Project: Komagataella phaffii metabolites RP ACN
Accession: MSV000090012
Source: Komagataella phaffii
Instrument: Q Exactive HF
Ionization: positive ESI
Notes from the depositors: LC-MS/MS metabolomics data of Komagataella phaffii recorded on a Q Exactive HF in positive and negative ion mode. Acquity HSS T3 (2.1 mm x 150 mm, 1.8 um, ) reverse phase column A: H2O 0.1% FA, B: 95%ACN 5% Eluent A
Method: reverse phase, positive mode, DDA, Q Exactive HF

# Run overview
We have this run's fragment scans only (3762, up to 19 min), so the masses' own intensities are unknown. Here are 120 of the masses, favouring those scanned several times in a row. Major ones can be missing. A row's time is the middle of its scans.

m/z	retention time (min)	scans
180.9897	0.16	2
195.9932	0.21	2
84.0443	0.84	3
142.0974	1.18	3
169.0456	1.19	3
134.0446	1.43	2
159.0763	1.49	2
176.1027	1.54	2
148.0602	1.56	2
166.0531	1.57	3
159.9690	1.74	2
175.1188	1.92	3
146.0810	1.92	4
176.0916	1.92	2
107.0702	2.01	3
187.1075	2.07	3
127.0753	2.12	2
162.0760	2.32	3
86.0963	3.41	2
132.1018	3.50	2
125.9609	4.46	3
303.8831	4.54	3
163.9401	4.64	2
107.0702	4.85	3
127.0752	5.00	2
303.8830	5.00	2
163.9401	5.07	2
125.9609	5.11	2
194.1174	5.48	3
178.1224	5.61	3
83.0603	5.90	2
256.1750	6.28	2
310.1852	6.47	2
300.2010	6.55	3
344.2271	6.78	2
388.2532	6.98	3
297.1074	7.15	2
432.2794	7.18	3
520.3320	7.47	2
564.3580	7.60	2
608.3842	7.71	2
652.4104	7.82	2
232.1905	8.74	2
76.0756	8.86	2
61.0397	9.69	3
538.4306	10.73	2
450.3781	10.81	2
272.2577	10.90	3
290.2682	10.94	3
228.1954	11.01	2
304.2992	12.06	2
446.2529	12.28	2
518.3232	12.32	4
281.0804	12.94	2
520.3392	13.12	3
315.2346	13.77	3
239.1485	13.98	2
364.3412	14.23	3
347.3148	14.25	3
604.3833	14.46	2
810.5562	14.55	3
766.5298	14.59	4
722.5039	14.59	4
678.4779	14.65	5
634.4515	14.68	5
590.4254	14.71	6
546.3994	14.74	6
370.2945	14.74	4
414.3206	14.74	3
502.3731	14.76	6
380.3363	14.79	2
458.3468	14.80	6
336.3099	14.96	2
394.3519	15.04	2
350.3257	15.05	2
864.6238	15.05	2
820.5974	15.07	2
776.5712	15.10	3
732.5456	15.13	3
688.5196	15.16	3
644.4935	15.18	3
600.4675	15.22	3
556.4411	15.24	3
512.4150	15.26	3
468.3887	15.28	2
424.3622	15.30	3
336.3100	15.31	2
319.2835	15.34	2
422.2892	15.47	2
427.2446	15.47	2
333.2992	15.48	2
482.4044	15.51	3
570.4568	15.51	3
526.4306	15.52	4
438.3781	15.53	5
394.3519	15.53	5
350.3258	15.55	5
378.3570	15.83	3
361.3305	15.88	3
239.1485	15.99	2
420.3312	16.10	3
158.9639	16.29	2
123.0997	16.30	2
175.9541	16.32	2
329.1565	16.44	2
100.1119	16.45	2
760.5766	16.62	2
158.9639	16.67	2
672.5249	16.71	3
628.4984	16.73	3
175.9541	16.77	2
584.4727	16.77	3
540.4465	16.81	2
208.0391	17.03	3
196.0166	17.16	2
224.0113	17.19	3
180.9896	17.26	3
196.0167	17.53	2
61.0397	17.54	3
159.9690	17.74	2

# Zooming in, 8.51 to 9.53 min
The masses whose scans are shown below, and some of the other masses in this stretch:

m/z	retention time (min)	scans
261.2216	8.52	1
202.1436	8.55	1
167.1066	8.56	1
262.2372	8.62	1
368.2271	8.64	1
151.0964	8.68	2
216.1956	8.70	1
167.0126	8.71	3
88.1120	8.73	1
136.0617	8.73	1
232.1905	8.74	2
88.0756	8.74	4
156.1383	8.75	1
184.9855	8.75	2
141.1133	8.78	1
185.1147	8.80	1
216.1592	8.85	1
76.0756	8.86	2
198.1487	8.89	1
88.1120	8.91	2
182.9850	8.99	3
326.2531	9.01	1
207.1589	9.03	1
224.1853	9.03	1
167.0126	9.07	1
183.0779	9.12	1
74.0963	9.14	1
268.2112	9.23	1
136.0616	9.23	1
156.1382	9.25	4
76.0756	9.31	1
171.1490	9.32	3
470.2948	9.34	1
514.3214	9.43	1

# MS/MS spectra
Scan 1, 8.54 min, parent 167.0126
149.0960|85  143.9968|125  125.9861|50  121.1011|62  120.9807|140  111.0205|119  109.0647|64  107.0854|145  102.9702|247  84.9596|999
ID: Reads as inorganic or metal-containing ion. Estimated probability 0.80.

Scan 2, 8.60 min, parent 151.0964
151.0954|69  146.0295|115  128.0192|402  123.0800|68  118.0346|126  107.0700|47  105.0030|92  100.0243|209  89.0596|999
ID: Fragments: 107.0700 C4H11O3+, 89.0596 C4H9O2+. [M+H]+ of C6H14O4; a weak lead is Triethylene glycol, OCCOCCOCCO or something close to it. Estimated probability 0.52. Class: Organooxygen compounds.
Ranked candidates for C6H14O4 [M+H]+: Triethylene glycol, OCCOCCOCCO 0.46; not listed 0.54

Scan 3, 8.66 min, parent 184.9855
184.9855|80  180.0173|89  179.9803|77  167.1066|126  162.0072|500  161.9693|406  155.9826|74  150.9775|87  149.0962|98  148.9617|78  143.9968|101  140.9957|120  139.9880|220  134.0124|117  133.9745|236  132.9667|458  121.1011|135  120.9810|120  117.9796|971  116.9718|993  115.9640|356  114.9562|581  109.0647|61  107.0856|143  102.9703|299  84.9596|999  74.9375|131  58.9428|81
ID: Reads as inorganic or metal-containing ion. Estimated probability 0.80.

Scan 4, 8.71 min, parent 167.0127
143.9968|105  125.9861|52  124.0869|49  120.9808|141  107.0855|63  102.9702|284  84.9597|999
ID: Reads as inorganic or metal-containing ion. Estimated probability 0.80.

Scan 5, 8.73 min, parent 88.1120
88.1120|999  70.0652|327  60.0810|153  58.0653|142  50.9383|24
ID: Assigned ions: 60.0810 C3H10N+, 58.0653 C3H8N+. Ion C5H14N+, likely [M+H]+ of C5H13N; structure open.

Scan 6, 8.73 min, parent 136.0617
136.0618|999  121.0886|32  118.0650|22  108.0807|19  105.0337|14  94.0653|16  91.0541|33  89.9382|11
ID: Best ion formula, uncertain: C5H6N5+.

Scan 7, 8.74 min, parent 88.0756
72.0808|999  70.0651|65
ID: Composition C4H10NO+; not identified further.

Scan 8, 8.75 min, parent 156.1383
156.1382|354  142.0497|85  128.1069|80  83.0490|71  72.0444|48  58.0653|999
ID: Likely Triacetonamine, CC1(C)CC(=O)CC(C)(C)N1 (C9H17NO, [M+H]+). Estimated probability 0.82.
Ranked candidates for C9H17NO [M+H]+: Triacetonamine, CC1(C)CC(=O)CC(C)(C)N1 0.82; not listed 0.18

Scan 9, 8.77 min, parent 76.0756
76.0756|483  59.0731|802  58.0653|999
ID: [M+H]+ of C3H9NO; a weak lead is Trimethylamine N-oxide, C[N+](C)(C)[O-] or something close to it. Estimated probability 0.52. Class: Organonitrogen compounds.
Ranked candidates for C3H9NO [M+H]+: Trimethylamine N-oxide, C[N+](C)(C)[O-] 0.48; N-methylethanamine oxide, CC[NH+](C)[O-] 0.05; 1-Amino-2-propanol, CC(O)CN 0.04; not listed 0.43

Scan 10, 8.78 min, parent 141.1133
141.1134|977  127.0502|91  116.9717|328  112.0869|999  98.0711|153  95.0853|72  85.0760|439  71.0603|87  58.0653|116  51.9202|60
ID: Peaks explained: 112.0869 C5H10N3+, 98.0711 C4H8N3+, 85.0760 C4H9N2+, 58.0653 C3H8N+. Likely Methenamine, C1N2CN3CN1CN(C2)C3 or a close isomer (C6H12N4, [M+H]+). Estimated probability 0.87. Class: Diazinanes.
Ranked candidates for C6H12N4 [M+H]+: Methenamine, C1N2CN3CN1CN(C2)C3 0.44; not listed 0.56

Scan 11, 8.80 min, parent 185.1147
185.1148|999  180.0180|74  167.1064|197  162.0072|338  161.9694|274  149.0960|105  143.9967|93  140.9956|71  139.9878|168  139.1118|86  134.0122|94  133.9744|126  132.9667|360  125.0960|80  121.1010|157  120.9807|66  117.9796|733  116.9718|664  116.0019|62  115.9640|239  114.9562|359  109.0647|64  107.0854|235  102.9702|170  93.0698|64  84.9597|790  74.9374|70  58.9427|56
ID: Reads as inorganic or metal-containing ion. Estimated probability 0.80.

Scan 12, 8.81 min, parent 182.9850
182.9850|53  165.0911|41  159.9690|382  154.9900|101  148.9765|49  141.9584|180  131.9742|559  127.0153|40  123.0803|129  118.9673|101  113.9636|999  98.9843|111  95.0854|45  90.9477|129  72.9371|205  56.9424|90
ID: Reads as inorganic or metal-containing ion. Estimated probability 0.80.

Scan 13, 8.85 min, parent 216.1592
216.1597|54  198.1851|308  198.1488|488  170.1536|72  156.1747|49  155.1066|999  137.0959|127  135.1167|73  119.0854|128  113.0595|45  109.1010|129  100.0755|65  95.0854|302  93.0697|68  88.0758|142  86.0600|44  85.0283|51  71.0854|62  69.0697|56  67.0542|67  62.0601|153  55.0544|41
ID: Fragments: 198.1488 C11H20NO2+, 155.1066 C9H15O2+, 109.1010 C8H13+, 95.0854 C7H11+, 88.0758 C4H10NO+, 62.0601 C2H8NO+. Best ion formula, uncertain: C11H22NO3+. Estimated probability 0.81.

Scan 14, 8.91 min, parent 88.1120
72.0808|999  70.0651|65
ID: Composition C5H14N+; not identified further. Estimated probability 1.00. Class: Organonitrogen compounds.

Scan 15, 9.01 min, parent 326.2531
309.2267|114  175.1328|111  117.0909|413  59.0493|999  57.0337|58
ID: Fragment formulas: 309.2267 C15H33O6+, 175.1328 C9H19O3+, 117.0909 C6H13O2+, 59.0493 C3H7O+. Likely PPG (5), CC(O)COC(C)COC(C)COC(C)COC(C)CO (C15H32O6, [M+NH4]+). Estimated probability 0.71. Class: Organooxygen compounds.
Ranked candidates for C15H32O6 [M+NH4]+: PPG (5), CC(O)COC(C)COC(C)COC(C)COC(C)CO 0.71; OCCCOCCCOCCCOCCCOCCCO 0.09; CC(O)COCC(C)OC(C)COCC(C)OC(C)CO 0.03; not listed 0.17

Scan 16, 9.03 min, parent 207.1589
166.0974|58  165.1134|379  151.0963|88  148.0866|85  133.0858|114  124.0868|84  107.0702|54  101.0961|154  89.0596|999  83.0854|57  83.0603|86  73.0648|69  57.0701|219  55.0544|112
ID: Assigned product ions: 133.0858 C6H13O3+, 101.0961 C6H13O+, 89.0596 C4H9O2+, 57.0701 C4H9+. Composition C10H23O4+; not identified further. Estimated probability 1.00. Class: Organooxygen compounds.

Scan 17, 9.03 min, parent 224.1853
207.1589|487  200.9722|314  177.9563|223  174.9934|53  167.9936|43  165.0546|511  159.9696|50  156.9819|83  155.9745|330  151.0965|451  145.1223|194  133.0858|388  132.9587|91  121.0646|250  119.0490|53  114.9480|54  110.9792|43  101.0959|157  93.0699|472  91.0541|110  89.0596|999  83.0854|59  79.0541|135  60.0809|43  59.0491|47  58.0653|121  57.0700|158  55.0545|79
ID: Assigned ions: 207.1589 C10H23O4+, 89.0596 C4H9O2+. [M+NH4]+ of C10H22O4: Triethylene glycol monobutyl ether, CCCCOCCOCCOCCO. Estimated probability 0.93. Class: Organooxygen compounds.
Ranked candidates for C10H22O4 [M+NH4]+: Triethylene glycol monobutyl ether, CCCCOCCOCCOCCO 0.93; not listed 0.07

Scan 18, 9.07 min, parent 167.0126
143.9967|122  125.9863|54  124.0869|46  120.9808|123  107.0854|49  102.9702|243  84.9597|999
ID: Reads as inorganic or metal-containing ion. Estimated probability 0.80.

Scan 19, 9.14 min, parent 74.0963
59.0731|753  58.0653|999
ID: Composition C4H12N+; not identified further. Estimated probability 1.00. Class: Organonitrogen compounds.
Ranked candidates: N,N-Dimethylethylamine, CCN(C)C as [M+H]+ 0.07; Tetramethylammonium, C[N+](C)(C)C as [M]+ 0.07; Diethylamine, CCNCC as [M+H]+ 0.06; Sec-Butylamine, CCC(C)N as [M+H]+ 0.04; not listed 0.76

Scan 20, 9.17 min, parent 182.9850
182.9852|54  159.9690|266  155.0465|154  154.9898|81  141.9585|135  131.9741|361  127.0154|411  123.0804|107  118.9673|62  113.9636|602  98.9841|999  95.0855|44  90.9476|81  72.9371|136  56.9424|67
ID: Reads as inorganic or metal-containing ion. Estimated probability 0.80.

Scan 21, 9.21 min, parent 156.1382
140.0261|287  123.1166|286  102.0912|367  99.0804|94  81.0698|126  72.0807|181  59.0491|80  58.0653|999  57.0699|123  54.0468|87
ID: [M+H]+ of C9H17NO; best candidate, uncertain: Triacetonamine, CC1(C)CC(=O)CC(C)(C)N1. Estimated probability 0.64.
Ranked candidates for C9H17NO [M+H]+: Triacetonamine, CC1(C)CC(=O)CC(C)(C)N1 0.64; not listed 0.36

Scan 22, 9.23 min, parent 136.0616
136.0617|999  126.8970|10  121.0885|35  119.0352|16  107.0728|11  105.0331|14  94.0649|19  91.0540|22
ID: Best ion formula, uncertain: C5H6N5+.

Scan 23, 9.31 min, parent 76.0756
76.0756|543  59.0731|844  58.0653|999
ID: Likely Trimethylamine N-oxide, C[N+](C)(C)[O-] or a close isomer (C3H9NO, [M+H]+). Estimated probability 0.70. Class: Organonitrogen compounds.
Ranked candidates for C3H9NO [M+H]+: Trimethylamine N-oxide, C[N+](C)(C)[O-] 0.38; not listed 0.62

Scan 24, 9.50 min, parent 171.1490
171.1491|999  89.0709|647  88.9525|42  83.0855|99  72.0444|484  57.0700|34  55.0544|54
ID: Fragments: 89.0709 C3H9N2O+, 72.0444 C3H6NO+. Ion C9H19N2O+, likely [M+H]+ of C9H18N2O; structure open. Estimated probability 0.89.
Ranked candidates for C9H18N2O [M+H]+: 3-Cyclohexyl-1,1-dimethylurea, CN(C)C(=O)NC1CCCCC1 0.28; not listed 0.72

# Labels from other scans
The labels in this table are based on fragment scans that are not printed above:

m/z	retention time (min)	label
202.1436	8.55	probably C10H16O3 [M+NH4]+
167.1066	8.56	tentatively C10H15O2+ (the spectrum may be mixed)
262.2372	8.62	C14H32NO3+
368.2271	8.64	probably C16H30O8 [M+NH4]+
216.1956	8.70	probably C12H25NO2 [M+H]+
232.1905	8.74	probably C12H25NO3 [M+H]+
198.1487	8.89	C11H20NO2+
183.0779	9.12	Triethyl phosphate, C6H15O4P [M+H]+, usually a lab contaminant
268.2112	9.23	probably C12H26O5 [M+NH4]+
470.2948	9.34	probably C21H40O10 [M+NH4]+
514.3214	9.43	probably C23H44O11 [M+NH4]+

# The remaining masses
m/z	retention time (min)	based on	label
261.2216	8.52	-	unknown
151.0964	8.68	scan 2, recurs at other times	tentatively Triethylene glycol or an isomer, C6H14O4 [M+H]+, usually a lab contaminant (perhaps background, or a peak's tail)
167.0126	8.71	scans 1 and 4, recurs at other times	probably an inorganic or metal-containing ion (perhaps background, or a peak's tail)
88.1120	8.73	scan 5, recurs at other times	probably C5H13N [M+H]+ (perhaps background, or a peak's tail)
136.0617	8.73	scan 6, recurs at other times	tentatively C5H6N5+ (perhaps background, or a peak's tail)
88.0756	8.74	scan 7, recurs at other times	probably C4H10NO+ (perhaps background, or a peak's tail)
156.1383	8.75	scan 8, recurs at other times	likely Triacetonamine, C9H17NO [M+H]+, usually a lab contaminant (perhaps background, or a peak's tail)
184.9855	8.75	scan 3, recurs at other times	probably an inorganic or metal-containing ion (perhaps background, or a peak's tail)
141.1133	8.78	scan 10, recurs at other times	likely Methenamine or an isomer, C6H12N4 [M+H]+, usually a lab contaminant (perhaps background, or a peak's tail)
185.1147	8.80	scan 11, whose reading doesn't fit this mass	unknown
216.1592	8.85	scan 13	tentatively C11H22NO3+
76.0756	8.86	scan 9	tentatively Trimethylamine N-oxide or an isomer, C3H9NO [M+H]+
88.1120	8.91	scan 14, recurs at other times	C5H14N+ (perhaps background, or a peak's tail)
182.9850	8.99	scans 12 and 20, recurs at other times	probably an inorganic or metal-containing ion (perhaps background, or a peak's tail)
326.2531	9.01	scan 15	likely PPG (5), C15H32O6 [M+NH4]+, usually a lab contaminant
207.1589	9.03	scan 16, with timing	probably [M+H]+ of the molecule that gives 224.1853 (Triethylene glycol monobutyl ether), usually a lab contaminant
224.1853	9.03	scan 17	Triethylene glycol monobutyl ether, C10H22O4 [M+NH4]+, usually a lab contaminant
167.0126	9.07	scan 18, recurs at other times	probably an inorganic or metal-containing ion (perhaps background, or a peak's tail)
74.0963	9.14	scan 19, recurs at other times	C4H12N+ (perhaps background, or a peak's tail)
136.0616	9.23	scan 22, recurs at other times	tentatively C5H6N5+ (perhaps background, or a peak's tail)
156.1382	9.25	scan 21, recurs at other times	tentatively Triacetonamine, C9H17NO [M+H]+, usually a lab contaminant (perhaps background, or a peak's tail)
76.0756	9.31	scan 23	likely Trimethylamine N-oxide or an isomer, C3H9NO [M+H]+
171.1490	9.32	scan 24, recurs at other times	probably C9H18N2O [M+H]+ (perhaps background, or a peak's tail)

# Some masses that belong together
- At 9.03 min, 2 masses probably come from one molecule, Triethylene glycol monobutyl ether (C10H22O4), usually a lab contaminant: 224.1853 [M+NH4]+ and 207.1589 [M+H]+.